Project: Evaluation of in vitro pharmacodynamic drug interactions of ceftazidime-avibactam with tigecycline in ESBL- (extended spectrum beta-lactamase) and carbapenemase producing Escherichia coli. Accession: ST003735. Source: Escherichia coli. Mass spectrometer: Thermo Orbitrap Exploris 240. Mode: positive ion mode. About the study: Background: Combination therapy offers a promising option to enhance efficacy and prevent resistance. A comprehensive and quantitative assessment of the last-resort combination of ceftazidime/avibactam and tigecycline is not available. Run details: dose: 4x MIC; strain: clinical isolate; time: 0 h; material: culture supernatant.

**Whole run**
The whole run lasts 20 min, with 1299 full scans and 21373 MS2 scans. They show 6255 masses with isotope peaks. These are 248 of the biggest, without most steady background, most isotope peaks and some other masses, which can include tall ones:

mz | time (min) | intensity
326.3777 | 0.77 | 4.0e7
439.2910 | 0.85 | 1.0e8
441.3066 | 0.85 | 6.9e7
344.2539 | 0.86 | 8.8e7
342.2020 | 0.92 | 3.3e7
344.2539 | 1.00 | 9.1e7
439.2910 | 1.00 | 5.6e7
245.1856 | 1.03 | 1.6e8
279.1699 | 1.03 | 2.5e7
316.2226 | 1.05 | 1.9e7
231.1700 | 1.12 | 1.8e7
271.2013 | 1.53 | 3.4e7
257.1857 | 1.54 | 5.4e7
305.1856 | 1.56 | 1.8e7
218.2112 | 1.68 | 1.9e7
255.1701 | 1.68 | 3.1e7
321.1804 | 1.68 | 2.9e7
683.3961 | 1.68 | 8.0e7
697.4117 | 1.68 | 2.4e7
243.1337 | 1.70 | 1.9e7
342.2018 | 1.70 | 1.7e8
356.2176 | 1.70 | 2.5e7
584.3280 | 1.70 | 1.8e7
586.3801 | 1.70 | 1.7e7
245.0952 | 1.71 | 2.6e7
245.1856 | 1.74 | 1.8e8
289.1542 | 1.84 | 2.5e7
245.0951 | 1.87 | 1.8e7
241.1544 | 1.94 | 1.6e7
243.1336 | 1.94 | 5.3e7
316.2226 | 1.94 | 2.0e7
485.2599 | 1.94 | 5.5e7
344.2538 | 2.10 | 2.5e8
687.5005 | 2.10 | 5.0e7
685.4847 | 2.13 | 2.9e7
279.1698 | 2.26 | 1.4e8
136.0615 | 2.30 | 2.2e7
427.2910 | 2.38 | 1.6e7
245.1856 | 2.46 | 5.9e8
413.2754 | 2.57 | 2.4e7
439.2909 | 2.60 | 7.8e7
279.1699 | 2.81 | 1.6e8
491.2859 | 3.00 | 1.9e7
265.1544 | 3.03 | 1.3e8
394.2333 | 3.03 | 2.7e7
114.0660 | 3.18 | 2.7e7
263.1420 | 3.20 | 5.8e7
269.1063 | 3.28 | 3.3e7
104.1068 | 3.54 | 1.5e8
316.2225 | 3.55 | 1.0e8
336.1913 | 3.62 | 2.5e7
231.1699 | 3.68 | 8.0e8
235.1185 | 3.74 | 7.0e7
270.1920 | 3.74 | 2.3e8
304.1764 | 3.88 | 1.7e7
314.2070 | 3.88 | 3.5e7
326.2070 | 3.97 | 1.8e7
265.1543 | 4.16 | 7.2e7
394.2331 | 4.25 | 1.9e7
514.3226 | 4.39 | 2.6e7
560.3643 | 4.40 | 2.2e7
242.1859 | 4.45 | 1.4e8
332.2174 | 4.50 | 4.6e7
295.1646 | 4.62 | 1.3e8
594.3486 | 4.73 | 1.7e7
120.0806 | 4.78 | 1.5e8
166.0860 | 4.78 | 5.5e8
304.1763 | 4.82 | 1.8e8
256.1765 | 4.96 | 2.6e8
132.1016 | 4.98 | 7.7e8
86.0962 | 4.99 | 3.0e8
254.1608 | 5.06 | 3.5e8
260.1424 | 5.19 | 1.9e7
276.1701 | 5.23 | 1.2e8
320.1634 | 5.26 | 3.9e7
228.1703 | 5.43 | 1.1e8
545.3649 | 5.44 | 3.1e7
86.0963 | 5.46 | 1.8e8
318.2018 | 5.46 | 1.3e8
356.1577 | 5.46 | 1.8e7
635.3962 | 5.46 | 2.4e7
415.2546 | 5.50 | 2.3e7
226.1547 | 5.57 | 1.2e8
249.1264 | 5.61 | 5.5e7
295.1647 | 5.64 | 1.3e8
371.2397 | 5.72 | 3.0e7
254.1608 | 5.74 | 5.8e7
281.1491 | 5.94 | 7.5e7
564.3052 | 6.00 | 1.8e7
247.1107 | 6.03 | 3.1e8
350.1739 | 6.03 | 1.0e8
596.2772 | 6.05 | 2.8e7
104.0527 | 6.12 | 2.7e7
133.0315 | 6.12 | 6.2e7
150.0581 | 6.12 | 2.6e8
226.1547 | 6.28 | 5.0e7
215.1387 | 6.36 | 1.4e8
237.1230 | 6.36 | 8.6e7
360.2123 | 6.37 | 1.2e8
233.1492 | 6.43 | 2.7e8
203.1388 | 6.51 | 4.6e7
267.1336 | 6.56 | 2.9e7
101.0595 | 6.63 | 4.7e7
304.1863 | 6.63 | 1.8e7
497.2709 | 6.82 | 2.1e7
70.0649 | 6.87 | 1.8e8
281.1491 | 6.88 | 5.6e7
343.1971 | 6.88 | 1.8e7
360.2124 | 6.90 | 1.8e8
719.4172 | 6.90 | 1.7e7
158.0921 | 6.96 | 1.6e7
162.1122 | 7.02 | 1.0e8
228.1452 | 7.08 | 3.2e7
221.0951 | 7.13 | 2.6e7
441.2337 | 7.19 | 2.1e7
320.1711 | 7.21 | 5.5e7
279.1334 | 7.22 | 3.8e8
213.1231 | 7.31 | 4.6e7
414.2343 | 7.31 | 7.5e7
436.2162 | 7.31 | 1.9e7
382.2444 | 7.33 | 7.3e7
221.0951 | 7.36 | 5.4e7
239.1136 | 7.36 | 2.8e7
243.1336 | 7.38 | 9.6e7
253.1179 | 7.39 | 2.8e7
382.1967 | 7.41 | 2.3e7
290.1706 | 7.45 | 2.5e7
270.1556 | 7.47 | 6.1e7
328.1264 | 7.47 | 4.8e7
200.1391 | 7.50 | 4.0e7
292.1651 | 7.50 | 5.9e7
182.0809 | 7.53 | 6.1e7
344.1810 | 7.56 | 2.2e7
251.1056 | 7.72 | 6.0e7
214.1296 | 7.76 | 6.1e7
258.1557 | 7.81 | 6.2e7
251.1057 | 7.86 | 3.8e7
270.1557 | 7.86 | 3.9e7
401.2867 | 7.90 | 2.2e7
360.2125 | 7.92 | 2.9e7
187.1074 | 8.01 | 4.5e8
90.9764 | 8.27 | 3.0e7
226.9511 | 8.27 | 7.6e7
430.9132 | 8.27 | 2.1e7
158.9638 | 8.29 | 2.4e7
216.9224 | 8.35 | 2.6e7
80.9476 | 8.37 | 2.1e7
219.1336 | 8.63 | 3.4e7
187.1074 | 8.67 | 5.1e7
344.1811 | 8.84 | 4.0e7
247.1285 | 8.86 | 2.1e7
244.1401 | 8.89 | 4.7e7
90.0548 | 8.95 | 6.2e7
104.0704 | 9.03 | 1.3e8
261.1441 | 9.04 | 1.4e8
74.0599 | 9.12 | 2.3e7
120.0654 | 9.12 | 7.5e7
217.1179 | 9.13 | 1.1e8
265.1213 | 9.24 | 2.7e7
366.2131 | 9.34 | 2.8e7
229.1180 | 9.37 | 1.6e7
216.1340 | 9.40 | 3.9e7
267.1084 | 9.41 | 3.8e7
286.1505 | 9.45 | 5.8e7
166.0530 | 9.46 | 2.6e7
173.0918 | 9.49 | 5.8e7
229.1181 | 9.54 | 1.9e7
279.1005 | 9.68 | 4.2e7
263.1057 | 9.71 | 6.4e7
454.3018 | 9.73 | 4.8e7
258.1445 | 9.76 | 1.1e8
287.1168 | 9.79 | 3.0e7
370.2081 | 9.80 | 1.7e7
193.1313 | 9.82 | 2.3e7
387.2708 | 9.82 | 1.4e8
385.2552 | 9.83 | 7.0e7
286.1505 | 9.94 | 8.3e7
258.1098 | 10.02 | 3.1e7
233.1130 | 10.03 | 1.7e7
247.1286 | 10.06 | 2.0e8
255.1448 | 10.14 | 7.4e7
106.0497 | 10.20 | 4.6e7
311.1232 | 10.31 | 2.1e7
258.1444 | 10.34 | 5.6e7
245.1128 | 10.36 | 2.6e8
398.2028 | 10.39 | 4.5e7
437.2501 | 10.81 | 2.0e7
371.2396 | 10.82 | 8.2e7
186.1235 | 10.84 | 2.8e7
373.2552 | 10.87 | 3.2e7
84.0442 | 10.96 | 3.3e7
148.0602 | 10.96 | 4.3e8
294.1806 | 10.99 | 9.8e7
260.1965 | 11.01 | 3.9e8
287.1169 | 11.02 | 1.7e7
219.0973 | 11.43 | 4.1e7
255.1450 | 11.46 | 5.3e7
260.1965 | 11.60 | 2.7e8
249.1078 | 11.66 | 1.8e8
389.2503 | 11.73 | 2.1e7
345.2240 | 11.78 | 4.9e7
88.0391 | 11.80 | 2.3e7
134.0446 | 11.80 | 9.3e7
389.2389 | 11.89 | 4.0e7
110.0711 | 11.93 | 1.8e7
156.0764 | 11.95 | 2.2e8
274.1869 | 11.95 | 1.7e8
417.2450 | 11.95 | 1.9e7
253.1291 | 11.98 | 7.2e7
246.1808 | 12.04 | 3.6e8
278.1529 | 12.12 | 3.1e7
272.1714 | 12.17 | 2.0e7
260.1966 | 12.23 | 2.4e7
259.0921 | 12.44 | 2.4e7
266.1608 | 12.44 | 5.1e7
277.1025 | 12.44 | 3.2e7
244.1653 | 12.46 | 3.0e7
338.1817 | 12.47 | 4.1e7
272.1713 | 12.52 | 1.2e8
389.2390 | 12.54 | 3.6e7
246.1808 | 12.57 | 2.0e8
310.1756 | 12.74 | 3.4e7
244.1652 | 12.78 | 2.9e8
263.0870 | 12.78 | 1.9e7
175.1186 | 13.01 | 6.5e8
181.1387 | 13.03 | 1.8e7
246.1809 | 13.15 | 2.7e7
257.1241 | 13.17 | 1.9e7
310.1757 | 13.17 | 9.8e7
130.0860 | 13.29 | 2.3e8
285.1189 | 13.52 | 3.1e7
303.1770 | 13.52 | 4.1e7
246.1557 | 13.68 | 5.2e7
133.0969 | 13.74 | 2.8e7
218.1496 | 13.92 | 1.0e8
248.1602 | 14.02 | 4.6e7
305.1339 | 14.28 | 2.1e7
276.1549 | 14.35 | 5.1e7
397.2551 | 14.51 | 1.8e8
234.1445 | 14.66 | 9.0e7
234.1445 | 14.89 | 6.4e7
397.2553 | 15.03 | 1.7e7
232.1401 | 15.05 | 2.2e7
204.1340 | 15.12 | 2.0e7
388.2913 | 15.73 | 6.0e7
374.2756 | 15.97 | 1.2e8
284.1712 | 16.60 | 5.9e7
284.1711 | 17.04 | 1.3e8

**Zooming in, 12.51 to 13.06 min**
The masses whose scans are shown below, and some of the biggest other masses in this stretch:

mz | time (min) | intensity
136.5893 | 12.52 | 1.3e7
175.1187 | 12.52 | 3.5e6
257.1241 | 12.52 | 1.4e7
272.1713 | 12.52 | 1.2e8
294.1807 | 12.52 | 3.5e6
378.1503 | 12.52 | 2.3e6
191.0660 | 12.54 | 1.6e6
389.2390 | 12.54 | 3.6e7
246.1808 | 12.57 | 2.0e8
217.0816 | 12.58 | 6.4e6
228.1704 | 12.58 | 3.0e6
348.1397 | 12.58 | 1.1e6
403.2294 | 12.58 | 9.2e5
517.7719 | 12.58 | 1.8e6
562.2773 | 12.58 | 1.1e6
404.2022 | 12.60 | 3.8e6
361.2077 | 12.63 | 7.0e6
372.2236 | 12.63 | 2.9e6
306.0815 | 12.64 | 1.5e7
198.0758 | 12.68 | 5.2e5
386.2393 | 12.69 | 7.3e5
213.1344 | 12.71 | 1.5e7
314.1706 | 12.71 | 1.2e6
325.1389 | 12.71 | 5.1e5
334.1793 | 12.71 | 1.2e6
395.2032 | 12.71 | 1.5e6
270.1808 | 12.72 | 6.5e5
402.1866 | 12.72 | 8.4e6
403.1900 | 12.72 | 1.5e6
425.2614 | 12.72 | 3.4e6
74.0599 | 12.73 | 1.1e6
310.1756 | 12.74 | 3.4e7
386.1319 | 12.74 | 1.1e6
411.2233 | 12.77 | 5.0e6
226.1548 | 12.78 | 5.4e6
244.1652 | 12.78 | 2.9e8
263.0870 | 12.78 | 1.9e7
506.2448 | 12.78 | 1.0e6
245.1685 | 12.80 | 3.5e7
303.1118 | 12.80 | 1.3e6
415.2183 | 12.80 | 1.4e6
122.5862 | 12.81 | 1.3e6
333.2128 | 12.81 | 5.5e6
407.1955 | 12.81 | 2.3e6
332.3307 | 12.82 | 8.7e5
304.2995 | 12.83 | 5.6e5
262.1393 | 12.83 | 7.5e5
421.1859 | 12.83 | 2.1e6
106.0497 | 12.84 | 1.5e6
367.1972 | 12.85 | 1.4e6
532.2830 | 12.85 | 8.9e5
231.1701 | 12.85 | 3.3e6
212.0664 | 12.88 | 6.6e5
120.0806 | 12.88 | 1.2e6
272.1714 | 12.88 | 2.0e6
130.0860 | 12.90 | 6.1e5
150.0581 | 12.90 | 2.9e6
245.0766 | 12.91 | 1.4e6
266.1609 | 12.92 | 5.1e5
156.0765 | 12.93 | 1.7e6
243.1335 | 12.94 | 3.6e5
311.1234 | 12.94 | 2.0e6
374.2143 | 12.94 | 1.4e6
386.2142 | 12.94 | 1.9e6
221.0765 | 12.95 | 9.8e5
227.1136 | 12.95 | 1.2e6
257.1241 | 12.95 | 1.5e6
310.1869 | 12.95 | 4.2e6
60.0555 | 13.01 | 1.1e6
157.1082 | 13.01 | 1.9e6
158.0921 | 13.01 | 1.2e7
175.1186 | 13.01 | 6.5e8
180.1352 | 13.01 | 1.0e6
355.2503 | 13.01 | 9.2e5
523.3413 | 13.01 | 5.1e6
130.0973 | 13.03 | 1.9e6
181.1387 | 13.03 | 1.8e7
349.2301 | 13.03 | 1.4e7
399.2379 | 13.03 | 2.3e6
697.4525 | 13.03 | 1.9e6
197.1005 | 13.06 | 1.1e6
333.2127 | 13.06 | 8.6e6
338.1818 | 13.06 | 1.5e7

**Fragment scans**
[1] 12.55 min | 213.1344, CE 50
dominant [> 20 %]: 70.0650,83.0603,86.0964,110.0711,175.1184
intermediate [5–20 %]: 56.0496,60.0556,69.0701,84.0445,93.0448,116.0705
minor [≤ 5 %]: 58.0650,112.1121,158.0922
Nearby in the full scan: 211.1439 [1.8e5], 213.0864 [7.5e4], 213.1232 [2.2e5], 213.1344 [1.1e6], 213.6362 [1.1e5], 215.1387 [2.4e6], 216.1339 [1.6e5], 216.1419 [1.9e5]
Ion C9H17N4O2+, likely [M+H]+ of C9H16N4O2; structure open. Likely class: Carboxylic acids and derivatives.
Peaks: 56.0496 = C3H6N+; 58.0650 = C3H8N+; 69.0701 = C5H9+; 70.0650 = C4H8N+; 83.0603 = C4H7N2+; 84.0445 = C4H6NO+; 86.0964 = C5H12N+; 93.0448 = C5H5N2+; 110.0711 = C5H8N3+; 112.1121 = C7H14N+; 116.0705 = C5H10NO2+; 158.0922 = C6H12N3O2+; 175.1184 = C6H15N4O2+
Structure candidates for C9H16N4O2 [M+H]+, most likely first: 3-aminopropyl (2S)-2-amino-3-(1H-imidazol-5-yl)propanoate, NCCCOC(=O)C(N)Cc1cnc[nH]1: 13%; NC(Cc1cnc[nH]1)C(=O)NCCCO (in silico): 6%; other: 81%

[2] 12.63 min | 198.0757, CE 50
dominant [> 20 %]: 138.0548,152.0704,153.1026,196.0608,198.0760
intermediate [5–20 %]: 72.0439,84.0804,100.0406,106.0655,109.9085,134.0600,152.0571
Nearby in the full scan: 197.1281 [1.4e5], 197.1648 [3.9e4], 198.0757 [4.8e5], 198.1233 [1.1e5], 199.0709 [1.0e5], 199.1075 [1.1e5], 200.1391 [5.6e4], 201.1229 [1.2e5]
Ion C9H12NO4+, likely [M+H]+ of C9H11NO4; structure open.
Peaks: 72.0439 = C3H6NO+; 84.0804 = C5H10N+; 106.0655 = C7H8N+; 134.0600 = C8H8NO+; 138.0548 = C7H8NO2+; 152.0704 = C8H10NO2+; 198.0760 = precursor
Structure candidates for C9H11NO4 [M+H]+, most likely first: dopa, NC(Cc1ccc(O)c(O)c1)C(=O)O: 24%; 2-(4-hydroxy-3,5-dimethyl-6-oxo-1H-pyridin-2-yl)acetic acid, Cc1c(O)nc(CC(=O)O)c(C)c1O: 4%; 3, 4 Dihydroxy phenyl alanine, CC(Nc1ccc(O)c(O)c1)C(=O)O: 3%; other: 69%

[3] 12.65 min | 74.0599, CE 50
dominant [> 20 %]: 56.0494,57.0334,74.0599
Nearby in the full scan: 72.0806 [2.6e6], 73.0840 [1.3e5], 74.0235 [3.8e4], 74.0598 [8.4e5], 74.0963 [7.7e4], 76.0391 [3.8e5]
Ion C3H8NO+, likely [M+H]+ of C3H7NO; structure open.
Peaks: 56.0494 = C3H6N+; 57.0334 = C3H5O+; 74.0599 = precursor
Structure candidates for C3H7NO [M+H]+, most likely first: Aminoacetone, CC(=O)CN: 39%; Propanamide, CCC(N)=O: 9%; 2-aminoprop-2-en-1-ol, C=C(N)CO: 3%; other: 49%

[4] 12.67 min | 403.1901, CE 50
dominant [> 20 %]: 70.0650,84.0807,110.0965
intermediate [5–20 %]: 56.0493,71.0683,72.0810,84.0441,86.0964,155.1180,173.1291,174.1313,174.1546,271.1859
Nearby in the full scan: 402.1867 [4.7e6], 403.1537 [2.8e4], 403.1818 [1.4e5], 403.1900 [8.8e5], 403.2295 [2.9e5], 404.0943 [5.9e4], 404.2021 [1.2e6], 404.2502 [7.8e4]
Fragments with one fitting formula: 155.1180 C8H15N2O+, 110.0965 C7H12N+, 86.0964 C5H12N+, 84.0807 C5H10N+, 84.0441 C4H6NO+, 72.0810 C4H10N+, 70.0650 C4H8N+, 56.0493 C3H6N+. Ranked ion formulas (unconfirmed): C13H28N6NaO7+, score 0.16.

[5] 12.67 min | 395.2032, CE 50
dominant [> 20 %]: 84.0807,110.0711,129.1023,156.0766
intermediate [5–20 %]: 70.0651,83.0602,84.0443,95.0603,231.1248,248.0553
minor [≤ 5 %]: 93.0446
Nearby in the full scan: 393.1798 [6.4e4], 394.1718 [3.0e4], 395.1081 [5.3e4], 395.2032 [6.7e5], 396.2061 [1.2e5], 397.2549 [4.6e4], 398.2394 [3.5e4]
Ion C17H27N6O5+, likely [M+H-H2O]+ of C17H28N6O6; structure open.
Peaks: 70.0651 = C4H8N+; 83.0602 = C4H7N2+; 84.0443 = C4H6NO+; 84.0807 = C5H10N+; 93.0446 = C5H5N2+; 95.0603 = C5H7N2+; 110.0711 = C5H8N3+; 129.1023 = C6H13N2O+; 156.0766 = C6H10N3O2+; 248.0553 = C12H10NO5+
Structure candidates for C17H26N6O5 [M+H]+, most likely first: NCCCCC(NC(=O)C1CCC(=O)N1)C(=O)NC(Cc1cnc[nH]1)C(=O)O (in silico): 9%; PyroGlu-His-Lys, NCCCCC(NC(=O)C(Cc1cnc[nH]1)NC(=O)C1CCC(=O)N1)C(=O)O: 3%; other: 88%

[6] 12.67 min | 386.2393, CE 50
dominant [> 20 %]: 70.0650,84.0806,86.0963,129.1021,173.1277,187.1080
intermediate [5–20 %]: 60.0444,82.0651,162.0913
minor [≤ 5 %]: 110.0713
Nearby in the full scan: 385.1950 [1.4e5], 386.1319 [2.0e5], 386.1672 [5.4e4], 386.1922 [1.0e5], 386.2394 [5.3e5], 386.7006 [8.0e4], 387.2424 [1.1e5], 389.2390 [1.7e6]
Ion C17H32N5O5+, likely [M+H]+ of C17H31N5O5; structure open. Likely class: Polypeptides. The spectrum may be mixed.
Peaks: 60.0444 = C2H6NO+; 70.0650 = C4H8N+; 82.0651 = C5H8N+; 84.0806 = C5H10N+; 86.0963 = C5H12N+; 110.0713 = C5H8N3+; 129.1021 = C6H13N2O+; 162.0913 = C10H12NO+; 173.1277 = C8H17N2O2+; 187.1080 = C8H15N2O3+
Structure candidates for C17H31N5O5 [M+H]+, most likely first: CC(N)C(=O)NC(CCCCN)C(=O)N1CCCC1C(=O)NC(C)C(=O)O (in silico): 7%; CC(NC(=O)C1CCCN1C(=O)C(C)NC(=O)C(N)CCCCN)C(=O)O (in silico): 3%; other: 90%

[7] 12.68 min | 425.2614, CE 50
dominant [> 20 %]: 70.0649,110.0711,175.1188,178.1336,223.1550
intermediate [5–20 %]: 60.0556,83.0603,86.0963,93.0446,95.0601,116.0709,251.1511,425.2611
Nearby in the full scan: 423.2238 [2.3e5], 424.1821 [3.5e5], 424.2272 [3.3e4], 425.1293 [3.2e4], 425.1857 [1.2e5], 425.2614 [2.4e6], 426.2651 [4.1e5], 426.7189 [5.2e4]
Comes out with scan 1, and together they fit one molecule, C9H16N4O2, as [M+H]+ there and [2M+H]+ here. Going by this scan only: [M+H]+ of C18H32N8O4; a weak lead is CC(C)CC(NC(=O)C(N)Cc1cnc[nH]1)C(=O)NC(CCCN=C(N)N)C(=O)O or something close to it. Likely class: Polypeptides.
Peaks: 70.0649 = C4H8N+; 83.0603 = C4H7N2+; 86.0963 = C5H12N+; 93.0446 = C5H5N2+; 95.0601 = C5H7N2+; 110.0711 = C5H8N3+; 116.0709 = C5H10NO2+; 175.1188 = C6H15N4O2+; 178.1336 = C10H16N3+; 223.1550 = C11H19N4O+; 425.2611 = precursor
Structure candidates for C18H32N8O4 [M+H]+, most likely first: CC(C)CC(NC(=O)C(N)Cc1cnc[nH]1)C(=O)NC(CCCN=C(N)N)C(=O)O: 17%; histidylisoleucylarginine, CCC(C)C(NC(=O)C(N)Cc1cnc[nH]1)C(=O)NC(CCCN=C(N)N)C(=O)O: 11%; other: 72%

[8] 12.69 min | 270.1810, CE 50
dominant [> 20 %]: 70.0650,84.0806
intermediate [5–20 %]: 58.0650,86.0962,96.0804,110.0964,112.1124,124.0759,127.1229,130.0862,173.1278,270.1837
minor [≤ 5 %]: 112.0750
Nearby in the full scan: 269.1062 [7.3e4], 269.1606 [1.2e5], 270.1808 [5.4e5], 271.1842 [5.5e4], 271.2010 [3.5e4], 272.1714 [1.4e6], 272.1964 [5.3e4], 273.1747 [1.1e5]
Ion formula probably C13H24N3O3+.
Peaks: 58.0650 = C3H8N+; 70.0650 = C4H8N+; 84.0806 = C5H10N+; 86.0962 = C5H12N+; 96.0804 = C6H10N+; 110.0964 = C7H12N+; 112.0750 = C6H10NO+; 112.1124 = C7H14N+; 124.0759 = C7H10NO+; 127.1229 = C7H15N2+; 130.0862 = C6H12NO2+; 173.1278 = C8H17N2O2+; 270.1837 = precursor

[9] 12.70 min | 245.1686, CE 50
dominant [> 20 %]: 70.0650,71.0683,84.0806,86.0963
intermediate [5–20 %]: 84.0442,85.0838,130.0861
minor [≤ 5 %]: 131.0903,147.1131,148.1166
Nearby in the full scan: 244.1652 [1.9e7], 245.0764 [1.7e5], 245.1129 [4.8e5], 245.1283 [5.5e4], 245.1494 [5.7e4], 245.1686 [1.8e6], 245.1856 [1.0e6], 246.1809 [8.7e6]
Ion C11H22N3O3+, likely [M+H]+ of C11H21N3O3; structure open. Likely class: Carboxylic acids and derivatives. What was isolated is the M+1 isotope of that ion. The spectrum may be mixed.

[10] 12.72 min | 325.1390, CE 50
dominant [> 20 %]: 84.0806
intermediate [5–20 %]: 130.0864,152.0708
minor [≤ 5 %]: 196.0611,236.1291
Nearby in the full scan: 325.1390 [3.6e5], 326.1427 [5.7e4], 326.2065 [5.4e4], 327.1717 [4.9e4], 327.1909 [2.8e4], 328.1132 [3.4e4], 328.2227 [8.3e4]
Level 4: C15H20N2O6 | [M+H]+.
Peaks: 84.0806 = C5H10N+; 130.0864 = C6H12NO2+; 152.0708 = C8H10NO2+; 196.0611 = C9H10NO4+

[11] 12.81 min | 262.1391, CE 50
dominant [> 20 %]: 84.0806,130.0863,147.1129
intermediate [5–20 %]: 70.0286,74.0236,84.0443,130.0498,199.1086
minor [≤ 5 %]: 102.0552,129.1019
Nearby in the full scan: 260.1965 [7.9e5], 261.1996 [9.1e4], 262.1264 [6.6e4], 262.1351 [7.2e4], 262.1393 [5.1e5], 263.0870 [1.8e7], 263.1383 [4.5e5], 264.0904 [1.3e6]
Fragments with one fitting formula: 147.1129 C6H15N2O2+, 130.0863 C6H12NO2+, 130.0498 C5H8NO3+, 84.0806 C5H10N+, 84.0443 C4H6NO+, 74.0236 C2H4NO2+, 70.0286 C3H4NO+. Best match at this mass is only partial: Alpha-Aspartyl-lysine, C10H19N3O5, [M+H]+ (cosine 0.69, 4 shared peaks).

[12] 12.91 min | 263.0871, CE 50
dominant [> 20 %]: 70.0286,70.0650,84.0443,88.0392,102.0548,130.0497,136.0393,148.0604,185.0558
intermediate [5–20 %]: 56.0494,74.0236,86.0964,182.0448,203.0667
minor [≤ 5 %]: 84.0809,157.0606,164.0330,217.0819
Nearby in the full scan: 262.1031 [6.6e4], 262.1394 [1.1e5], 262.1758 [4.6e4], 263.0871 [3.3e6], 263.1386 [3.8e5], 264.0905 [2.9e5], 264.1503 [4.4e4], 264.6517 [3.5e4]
C9H14N2O7, [M+H]+: Asp-Glu or an isomer (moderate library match). NC(CC(=O)O)C(=O)NC(CCC(=O)O)C(=O)O.
Peaks: 70.0286 = C3H4NO+; 84.0443 = C4H6NO+; 88.0392 = C3H6NO2+; 102.0548 = C4H8NO2+; 130.0497 = C5H8NO3+; 136.0393 = C7H6NO2+; 148.0604 = C5H10NO4+; 157.0606 = C6H9N2O3+; 182.0448 = C8H8NO4+; 185.0558 = C7H9N2O4+; 203.0667 = C7H11N2O5+; 217.0819 = C8H13N2O5+

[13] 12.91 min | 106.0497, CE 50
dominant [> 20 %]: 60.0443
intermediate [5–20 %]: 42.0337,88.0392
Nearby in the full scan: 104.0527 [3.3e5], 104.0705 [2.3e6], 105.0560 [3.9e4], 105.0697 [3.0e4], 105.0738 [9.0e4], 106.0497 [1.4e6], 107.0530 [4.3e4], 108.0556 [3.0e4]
Composition C3H8NO3+; not identified further. May be an in-source fragment.
Peaks: 42.0337 = C2H4N+; 60.0443 = C2H6NO+; 88.0392 = C3H6NO2+

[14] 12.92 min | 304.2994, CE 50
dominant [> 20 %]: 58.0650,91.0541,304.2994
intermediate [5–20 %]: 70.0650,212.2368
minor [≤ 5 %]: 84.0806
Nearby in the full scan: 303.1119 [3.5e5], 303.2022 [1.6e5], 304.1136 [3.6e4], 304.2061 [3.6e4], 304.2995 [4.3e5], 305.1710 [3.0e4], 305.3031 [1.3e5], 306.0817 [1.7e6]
Composition C21H38N+; not identified further. Likely class: Benzene and substituted derivatives.
Peaks: 58.0650 = C3H8N+; 70.0650 = C4H8N+; 84.0806 = C5H10N+; 91.0541 = C7H7+; 212.2368 = C14H30N+; 304.2994 = precursor

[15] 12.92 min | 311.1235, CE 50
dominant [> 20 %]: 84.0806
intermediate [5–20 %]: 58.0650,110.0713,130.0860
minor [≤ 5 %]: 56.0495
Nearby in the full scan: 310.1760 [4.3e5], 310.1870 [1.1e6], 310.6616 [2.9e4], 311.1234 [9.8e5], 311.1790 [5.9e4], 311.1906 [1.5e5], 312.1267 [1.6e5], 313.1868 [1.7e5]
C14H19N2O6+ fits the precursor's mass; [M+H]+ of C14H18N2O6. Structure not assigned.
Peaks: 56.0495 = C3H6N+; 58.0650 = C3H8N+; 84.0806 = C5H10N+; 130.0860 = C6H12NO2+

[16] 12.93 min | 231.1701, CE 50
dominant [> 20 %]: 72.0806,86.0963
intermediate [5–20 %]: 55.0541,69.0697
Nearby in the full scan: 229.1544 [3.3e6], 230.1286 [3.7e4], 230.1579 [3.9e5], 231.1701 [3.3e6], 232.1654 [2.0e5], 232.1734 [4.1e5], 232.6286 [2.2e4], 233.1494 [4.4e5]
Neutral formula C11H22N2O3 ([M+H]+); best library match ValylIsoleucine, SMILES CCC(C)C(NC(=O)C(N)C(C)C)C(=O)O. A positional isomer or stereoisomer could give the same spectrum. Belongs to Carboxylic acids and derivatives.
Peaks: 55.0541 = C4H7+; 72.0806 = C4H10N+; 86.0963 = C5H12N+

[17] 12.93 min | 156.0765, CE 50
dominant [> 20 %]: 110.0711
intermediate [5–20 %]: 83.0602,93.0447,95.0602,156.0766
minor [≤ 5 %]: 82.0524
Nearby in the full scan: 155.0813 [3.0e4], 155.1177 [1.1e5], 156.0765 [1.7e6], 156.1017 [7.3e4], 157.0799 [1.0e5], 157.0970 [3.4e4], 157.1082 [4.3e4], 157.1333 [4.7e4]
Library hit: histidine; C6H9N3O2; [M+H]+; NC(Cc1cnc[nH]1)C(=O)O. Compound class: Organic acids and derivatives / Carboxylic acids and derivatives.
Peaks: 83.0602 = C4H7N2+; 93.0447 = C5H5N2+; 95.0602 = C5H7N2+; 110.0711 = C5H8N3+ histidine immonium; 156.0766 = precursor

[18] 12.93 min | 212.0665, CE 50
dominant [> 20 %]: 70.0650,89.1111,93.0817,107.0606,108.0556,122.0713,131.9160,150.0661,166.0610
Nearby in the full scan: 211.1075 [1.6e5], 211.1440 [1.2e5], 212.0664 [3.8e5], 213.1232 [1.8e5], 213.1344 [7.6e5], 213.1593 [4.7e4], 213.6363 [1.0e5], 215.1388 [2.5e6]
Ion formula probably C8H10N3O4+.
Peaks: 70.0650 = C4H8N+; 107.0606 = C6H7N2+; 108.0556 = C5H6N3+; 122.0713 = C6H8N3+; 150.0661 = C7H8N3O+; 166.0610 = C7H8N3O2+
Structure candidates, most likely first: O=C(O)C(CCC(O)c1ncn[nH]1)C(=O)O as [M+H-H2O]+: 11%; 3,5-diamino-4-methyl-2-nitrobenzoic acid, Cc1c(N)cc(C(=O)O)c([N+](=O)[O-])c1N as [M+H]+: 3%; other: 86%

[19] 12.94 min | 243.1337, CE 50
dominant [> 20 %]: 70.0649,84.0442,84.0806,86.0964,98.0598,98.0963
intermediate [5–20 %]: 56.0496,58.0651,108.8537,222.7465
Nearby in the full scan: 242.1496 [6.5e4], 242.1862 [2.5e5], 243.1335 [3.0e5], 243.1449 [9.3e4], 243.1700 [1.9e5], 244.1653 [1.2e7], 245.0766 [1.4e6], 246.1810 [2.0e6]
Composition C11H19N2O4+; not identified further.
Peaks: 56.0496 = C3H6N+; 58.0651 = C3H8N+; 70.0649 = C4H8N+; 84.0442 = C4H6NO+; 84.0806 = C5H10N+; 86.0964 = C5H12N+; 98.0598 = C5H8NO+; 98.0963 = C6H12N+

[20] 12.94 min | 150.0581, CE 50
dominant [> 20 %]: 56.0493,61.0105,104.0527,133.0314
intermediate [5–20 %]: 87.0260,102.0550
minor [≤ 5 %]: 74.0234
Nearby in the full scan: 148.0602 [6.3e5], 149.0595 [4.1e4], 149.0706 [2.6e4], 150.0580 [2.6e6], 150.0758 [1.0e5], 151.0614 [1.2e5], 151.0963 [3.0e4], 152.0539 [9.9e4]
Putatively Methionine (C5H11NO2S, [M+H]+): CSCCC(N)C(=O)O. Compound class: Organic acids and derivatives / Carboxylic acids and derivatives.
Peaks: 56.0493 = C3H6N+; 61.0105 = C2H5S+; 74.0234 = C2H4NO2+; 87.0260 = C4H7S+; 102.0550 = C4H8NO2+; 104.0527 = C4H10NS+; 133.0314 = C5H9O2S+

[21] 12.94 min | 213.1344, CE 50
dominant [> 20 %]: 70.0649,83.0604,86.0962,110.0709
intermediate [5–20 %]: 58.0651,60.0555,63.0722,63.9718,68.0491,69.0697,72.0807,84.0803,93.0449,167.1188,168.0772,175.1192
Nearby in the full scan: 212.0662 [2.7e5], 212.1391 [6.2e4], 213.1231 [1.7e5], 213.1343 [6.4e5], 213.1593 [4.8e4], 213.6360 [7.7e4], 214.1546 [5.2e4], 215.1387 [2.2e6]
Ion C9H17N4O2+, likely [M+H]+ of C9H16N4O2; structure open.
Peaks: 58.0651 = C3H8N+; 68.0491 = C4H6N+; 69.0697 = C5H9+; 70.0649 = C4H8N+; 72.0807 = C4H10N+; 83.0604 = C4H7N2+; 84.0803 = C5H10N+; 86.0962 = C5H12N+; 93.0449 = C5H5N2+; 110.0709 = C5H8N3+; 168.0772 = C7H10N3O2+; 175.1192 = C6H15N4O2+
Structure candidates for C9H16N4O2 [M+H]+, most likely first: 3-aminopropyl (2S)-2-amino-3-(1H-imidazol-5-yl)propanoate, NCCCOC(=O)C(N)Cc1cnc[nH]1: 13%; NC(Cc1cnc[nH]1)C(=O)NCCCO (in silico): 6%; other: 81%

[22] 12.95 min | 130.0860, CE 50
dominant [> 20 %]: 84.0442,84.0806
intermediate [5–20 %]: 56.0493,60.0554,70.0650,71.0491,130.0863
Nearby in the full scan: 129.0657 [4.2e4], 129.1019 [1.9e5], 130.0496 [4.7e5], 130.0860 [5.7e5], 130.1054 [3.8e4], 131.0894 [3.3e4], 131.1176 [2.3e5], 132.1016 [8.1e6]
Composition C6H12NO2+; not identified further. Likely class: Carboxylic acids and derivatives. May be an in-source fragment.
Peaks: 56.0493 = C3H6N+; 70.0650 = C4H8N+; 71.0491 = C4H7O+; 84.0442 = C4H6NO+; 84.0806 = C5H10N+; 130.0863 = precursor

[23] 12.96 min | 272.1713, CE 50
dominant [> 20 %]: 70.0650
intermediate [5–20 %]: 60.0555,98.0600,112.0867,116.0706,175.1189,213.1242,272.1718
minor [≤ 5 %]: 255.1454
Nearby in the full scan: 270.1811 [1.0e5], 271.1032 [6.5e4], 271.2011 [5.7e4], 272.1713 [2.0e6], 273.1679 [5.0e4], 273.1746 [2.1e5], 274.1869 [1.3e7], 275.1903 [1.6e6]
Ion C11H22N5O3+, likely [M+H]+ of C11H21N5O3; structure open. Likely class: Carboxylic acids and derivatives.
Peaks: 70.0650 = C4H8N+; 98.0600 = C5H8NO+; 112.0867 = C5H10N3+; 116.0706 = C5H10NO2+; 175.1189 = C6H15N4O2+; 255.1454 = C11H19N4O3+; 272.1718 = precursor
Structure candidates for C11H21N5O3 [M+H]+, most likely first: NC(N)=NCCCC(N)C(=O)N1CCCC1C(=O)O: 40%; Prolylarginine, N=C(N)NCCCC(NC(=O)C1CCCN1)C(=O)O: 7%; other: 53%

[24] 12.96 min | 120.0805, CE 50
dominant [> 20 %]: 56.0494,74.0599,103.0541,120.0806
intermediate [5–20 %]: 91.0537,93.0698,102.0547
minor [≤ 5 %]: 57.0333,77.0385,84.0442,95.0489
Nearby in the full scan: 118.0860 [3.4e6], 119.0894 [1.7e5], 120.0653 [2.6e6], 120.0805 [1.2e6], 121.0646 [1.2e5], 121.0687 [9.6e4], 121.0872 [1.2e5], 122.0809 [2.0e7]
Composition C8H10N+; not identified further. May be an in-source fragment.
Peaks: 56.0494 = C3H6N+; 77.0385 = C6H5+; 91.0537 = C7H7+; 93.0698 = C7H9+; 103.0541 = C8H7+; 120.0806 = precursor

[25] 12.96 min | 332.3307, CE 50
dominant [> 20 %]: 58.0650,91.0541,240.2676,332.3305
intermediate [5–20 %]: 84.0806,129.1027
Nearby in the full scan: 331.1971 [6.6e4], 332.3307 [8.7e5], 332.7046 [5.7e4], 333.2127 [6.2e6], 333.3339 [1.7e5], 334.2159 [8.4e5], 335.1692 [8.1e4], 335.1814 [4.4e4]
Composition C23H42N+; not identified further. Likely class: Benzene and substituted derivatives.
Peaks: 58.0650 = C3H8N+; 84.0806 = C5H10N+; 91.0541 = C7H7+; 240.2676 = C16H34N+; 332.3305 = precursor

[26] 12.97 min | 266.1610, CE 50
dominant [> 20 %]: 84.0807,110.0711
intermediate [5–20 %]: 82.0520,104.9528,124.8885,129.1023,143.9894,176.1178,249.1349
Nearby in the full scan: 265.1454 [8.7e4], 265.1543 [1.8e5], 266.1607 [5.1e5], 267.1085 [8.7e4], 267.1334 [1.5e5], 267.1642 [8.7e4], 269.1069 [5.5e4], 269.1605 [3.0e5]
Composition C12H20N5O2+; not identified further. Likely class: Carboxylic acids and derivatives.
Peaks: 84.0807 = C5H10N+; 110.0711 = C5H8N3+; 129.1023 = C6H13N2O+; 176.1178 = C10H14N3+; 249.1349 = C12H17N4O2+

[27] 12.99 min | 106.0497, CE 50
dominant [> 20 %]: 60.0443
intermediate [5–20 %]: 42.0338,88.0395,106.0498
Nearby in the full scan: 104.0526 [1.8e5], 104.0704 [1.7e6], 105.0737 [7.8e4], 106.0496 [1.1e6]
Composition C3H8NO3+; not identified further. Likely class: Carboxylic acids and derivatives. May be an in-source fragment.
Peaks: 42.0338 = C2H4N+; 60.0443 = C2H6NO+; 88.0395 = C3H6NO2+; 106.0498 = precursor

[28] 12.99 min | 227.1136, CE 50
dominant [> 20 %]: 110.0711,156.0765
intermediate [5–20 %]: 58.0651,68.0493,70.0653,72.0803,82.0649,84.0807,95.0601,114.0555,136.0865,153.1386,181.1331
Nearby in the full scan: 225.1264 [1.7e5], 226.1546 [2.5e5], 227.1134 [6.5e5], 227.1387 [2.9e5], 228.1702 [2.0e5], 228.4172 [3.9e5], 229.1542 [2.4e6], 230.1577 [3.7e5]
Ion C9H15N4O3+, likely [M+H]+ of C9H14N4O3; structure open. Likely class: Carboxylic acids and derivatives.
Peaks: 58.0651 = C3H8N+; 68.0493 = C4H6N+; 70.0653 = C4H8N+; 72.0803 = C4H10N+; 82.0649 = C5H8N+; 84.0807 = C5H10N+; 95.0601 = C5H7N2+; 110.0711 = C5H8N3+; 114.0555 = C5H8NO2+; 136.0865 = C7H10N3+; 156.0765 = C6H10N3O2+
Structure candidates for C9H14N4O3 [M+H]+, most likely first: Alanylhistidine, CC(N)C(=O)NC(Cc1cnc[nH]1)C(=O)O: 45%; Carnosine, NCCC(=O)NC(Cc1cnc[nH]1)C(=O)O: 4%; other: 51%

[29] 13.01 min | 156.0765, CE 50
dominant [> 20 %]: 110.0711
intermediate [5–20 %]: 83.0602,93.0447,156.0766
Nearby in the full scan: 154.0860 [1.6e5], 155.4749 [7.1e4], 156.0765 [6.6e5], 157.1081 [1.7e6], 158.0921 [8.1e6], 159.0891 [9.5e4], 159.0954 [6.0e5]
Composition C6H10N3O2+; not identified further. Likely class: Carboxylic acids and derivatives. May be an in-source fragment.
Peaks: 83.0602 = C4H7N2+; 93.0447 = C5H5N2+; 110.0711 = C5H8N3+; 156.0766 = precursor

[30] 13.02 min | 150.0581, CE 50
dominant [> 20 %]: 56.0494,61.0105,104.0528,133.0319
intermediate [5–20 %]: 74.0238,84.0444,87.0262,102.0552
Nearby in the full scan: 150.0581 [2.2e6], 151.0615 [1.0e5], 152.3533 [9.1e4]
Neutral formula C5H11NO2S ([M+H]+); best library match Methionine, SMILES S(C)CCC(N)C(=O)O.
Peaks: 56.0494 = C3H6N+; 61.0105 = C2H5S+; 74.0238 = C2H4NO2+; 84.0444 = C4H6NO+; 87.0262 = C4H7S+; 102.0552 = C4H8NO2+; 104.0528 = C4H10NS+; 133.0319 = C5H9O2S+

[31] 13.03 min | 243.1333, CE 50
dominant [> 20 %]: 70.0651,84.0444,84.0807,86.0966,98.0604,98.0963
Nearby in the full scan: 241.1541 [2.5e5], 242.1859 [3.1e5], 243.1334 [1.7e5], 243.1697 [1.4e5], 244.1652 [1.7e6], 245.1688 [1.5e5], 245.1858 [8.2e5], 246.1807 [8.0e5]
Composition C11H19N2O4+; not identified further.
Peaks: 70.0651 = C4H8N+; 84.0444 = C4H6NO+; 84.0807 = C5H10N+; 86.0966 = C5H12N+; 98.0604 = C5H8NO+; 98.0963 = C6H12N+

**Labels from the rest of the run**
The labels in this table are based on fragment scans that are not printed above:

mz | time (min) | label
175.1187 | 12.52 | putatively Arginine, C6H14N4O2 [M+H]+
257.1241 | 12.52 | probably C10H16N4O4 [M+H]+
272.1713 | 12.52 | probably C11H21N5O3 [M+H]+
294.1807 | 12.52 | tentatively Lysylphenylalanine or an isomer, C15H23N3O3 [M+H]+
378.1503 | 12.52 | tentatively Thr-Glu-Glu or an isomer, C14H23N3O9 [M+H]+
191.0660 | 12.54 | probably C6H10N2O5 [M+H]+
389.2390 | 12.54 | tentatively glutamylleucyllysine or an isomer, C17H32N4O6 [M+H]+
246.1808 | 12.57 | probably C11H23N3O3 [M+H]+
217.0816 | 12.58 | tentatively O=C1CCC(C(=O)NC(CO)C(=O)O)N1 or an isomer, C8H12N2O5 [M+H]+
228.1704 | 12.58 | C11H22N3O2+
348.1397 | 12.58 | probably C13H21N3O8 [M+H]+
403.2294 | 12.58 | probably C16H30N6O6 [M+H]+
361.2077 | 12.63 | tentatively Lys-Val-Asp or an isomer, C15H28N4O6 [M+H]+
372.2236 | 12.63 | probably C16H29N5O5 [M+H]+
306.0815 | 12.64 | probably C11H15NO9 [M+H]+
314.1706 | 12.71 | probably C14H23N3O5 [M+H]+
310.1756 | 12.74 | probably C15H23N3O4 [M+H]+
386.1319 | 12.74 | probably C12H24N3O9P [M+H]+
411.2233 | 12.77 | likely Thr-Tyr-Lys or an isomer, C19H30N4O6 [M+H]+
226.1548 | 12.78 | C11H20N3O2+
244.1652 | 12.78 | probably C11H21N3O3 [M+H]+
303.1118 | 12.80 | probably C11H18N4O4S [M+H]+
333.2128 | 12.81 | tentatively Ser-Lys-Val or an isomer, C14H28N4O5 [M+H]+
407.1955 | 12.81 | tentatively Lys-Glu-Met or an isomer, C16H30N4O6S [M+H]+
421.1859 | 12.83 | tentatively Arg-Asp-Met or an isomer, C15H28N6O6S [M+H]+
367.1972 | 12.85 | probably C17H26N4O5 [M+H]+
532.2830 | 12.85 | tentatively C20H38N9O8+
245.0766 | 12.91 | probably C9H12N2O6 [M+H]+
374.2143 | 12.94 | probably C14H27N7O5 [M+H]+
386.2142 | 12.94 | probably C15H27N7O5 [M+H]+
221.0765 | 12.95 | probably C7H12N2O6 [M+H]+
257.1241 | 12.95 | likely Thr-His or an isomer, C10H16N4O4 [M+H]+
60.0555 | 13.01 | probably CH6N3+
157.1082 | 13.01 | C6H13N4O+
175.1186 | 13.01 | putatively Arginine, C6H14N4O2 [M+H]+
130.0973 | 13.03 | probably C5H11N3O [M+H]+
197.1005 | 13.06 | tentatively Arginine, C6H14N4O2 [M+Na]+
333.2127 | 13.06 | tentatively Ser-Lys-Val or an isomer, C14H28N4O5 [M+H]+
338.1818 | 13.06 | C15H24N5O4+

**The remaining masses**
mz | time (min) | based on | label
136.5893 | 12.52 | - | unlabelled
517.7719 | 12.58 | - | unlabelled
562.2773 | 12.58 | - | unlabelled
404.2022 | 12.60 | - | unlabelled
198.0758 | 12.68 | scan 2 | probably C9H11NO4 [M+H]+
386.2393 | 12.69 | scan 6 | probably C17H31N5O5 [M+H]+ (the spectrum may be mixed)
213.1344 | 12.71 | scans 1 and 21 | probably C9H16N4O2 [M+H]+
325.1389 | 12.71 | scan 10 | probably C15H20N2O6 [M+H]+
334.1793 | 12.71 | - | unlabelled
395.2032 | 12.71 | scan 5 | probably C17H28N6O6 [M+H-H2O]+
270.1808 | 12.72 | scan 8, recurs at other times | tentatively C13H24N3O3+ (perhaps background, or a peak's tail)
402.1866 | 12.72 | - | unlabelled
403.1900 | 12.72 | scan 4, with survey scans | probably an isotope peak of 402.1866
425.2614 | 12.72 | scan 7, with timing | tentatively CC(C)CC(NC(=O)C(N)Cc1cnc[nH]1)C(=O)NC(CCCN=C(N)N)C(=O)O or an isomer, C18H32N8O4 [M+H]+, though it may just be [2M+H]+ of the molecule that gives 213.1344 (C9H16N4O2)
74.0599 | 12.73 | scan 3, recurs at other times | probably C3H7NO [M+H]+ (perhaps background, or a peak's tail)
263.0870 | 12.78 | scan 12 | tentatively Asp-Glu or an isomer, C9H14N2O7 [M+H]+
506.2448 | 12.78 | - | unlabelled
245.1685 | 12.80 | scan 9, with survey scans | probably an isotope peak of 244.1652
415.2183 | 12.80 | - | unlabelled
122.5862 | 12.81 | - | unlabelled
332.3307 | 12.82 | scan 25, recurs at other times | C23H42N+ (perhaps background, or a peak's tail)
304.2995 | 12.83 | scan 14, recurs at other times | C21H38N+ (perhaps background, or a peak's tail)
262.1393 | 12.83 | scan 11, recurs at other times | unlabelled (perhaps background, or a peak's tail)
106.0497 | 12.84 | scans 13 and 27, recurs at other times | C3H8NO3+ (perhaps background, or a peak's tail)
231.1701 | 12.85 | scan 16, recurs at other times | putatively ValylIsoleucine or an isomer, C11H22N2O3 [M+H]+ (perhaps background, or a peak's tail)
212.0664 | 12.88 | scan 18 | tentatively C8H10N3O4+
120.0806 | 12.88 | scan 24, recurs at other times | C8H10N+ (perhaps background, or a peak's tail)
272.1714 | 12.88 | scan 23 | probably C11H21N5O3 [M+H]+
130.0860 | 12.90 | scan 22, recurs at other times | C6H12NO2+ (perhaps background, or a peak's tail)
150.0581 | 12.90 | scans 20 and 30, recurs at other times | putatively Methionine, C5H11NO2S [M+H]+ (perhaps background, or a peak's tail)
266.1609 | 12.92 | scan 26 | C12H20N5O2+
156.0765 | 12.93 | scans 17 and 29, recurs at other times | putatively histidine, C6H9N3O2 [M+H]+ (perhaps background, or a peak's tail)
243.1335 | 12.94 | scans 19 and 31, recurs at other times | C11H19N2O4+ (perhaps background, or a peak's tail)
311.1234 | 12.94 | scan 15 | probably C14H18N2O6 [M+H]+
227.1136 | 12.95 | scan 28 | probably C9H14N4O3 [M+H]+
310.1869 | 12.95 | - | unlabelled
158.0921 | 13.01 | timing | probably [M+H-NH3]+ of the molecule that gives 175.1186 (putatively Arginine)
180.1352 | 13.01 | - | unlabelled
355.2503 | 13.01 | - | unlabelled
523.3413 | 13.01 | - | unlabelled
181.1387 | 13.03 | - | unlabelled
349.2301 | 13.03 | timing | probably [2M+H]+ of the molecule that gives 175.1186 (putatively Arginine)
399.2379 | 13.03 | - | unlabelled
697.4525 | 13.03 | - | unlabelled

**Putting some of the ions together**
- At 13.01 min, 3 masses probably come from one molecule, putatively Arginine (C6H14N4O2): 175.1186 [M+H]+, 349.2301 [2M+H]+ and 158.0921 [M+H-NH3]+.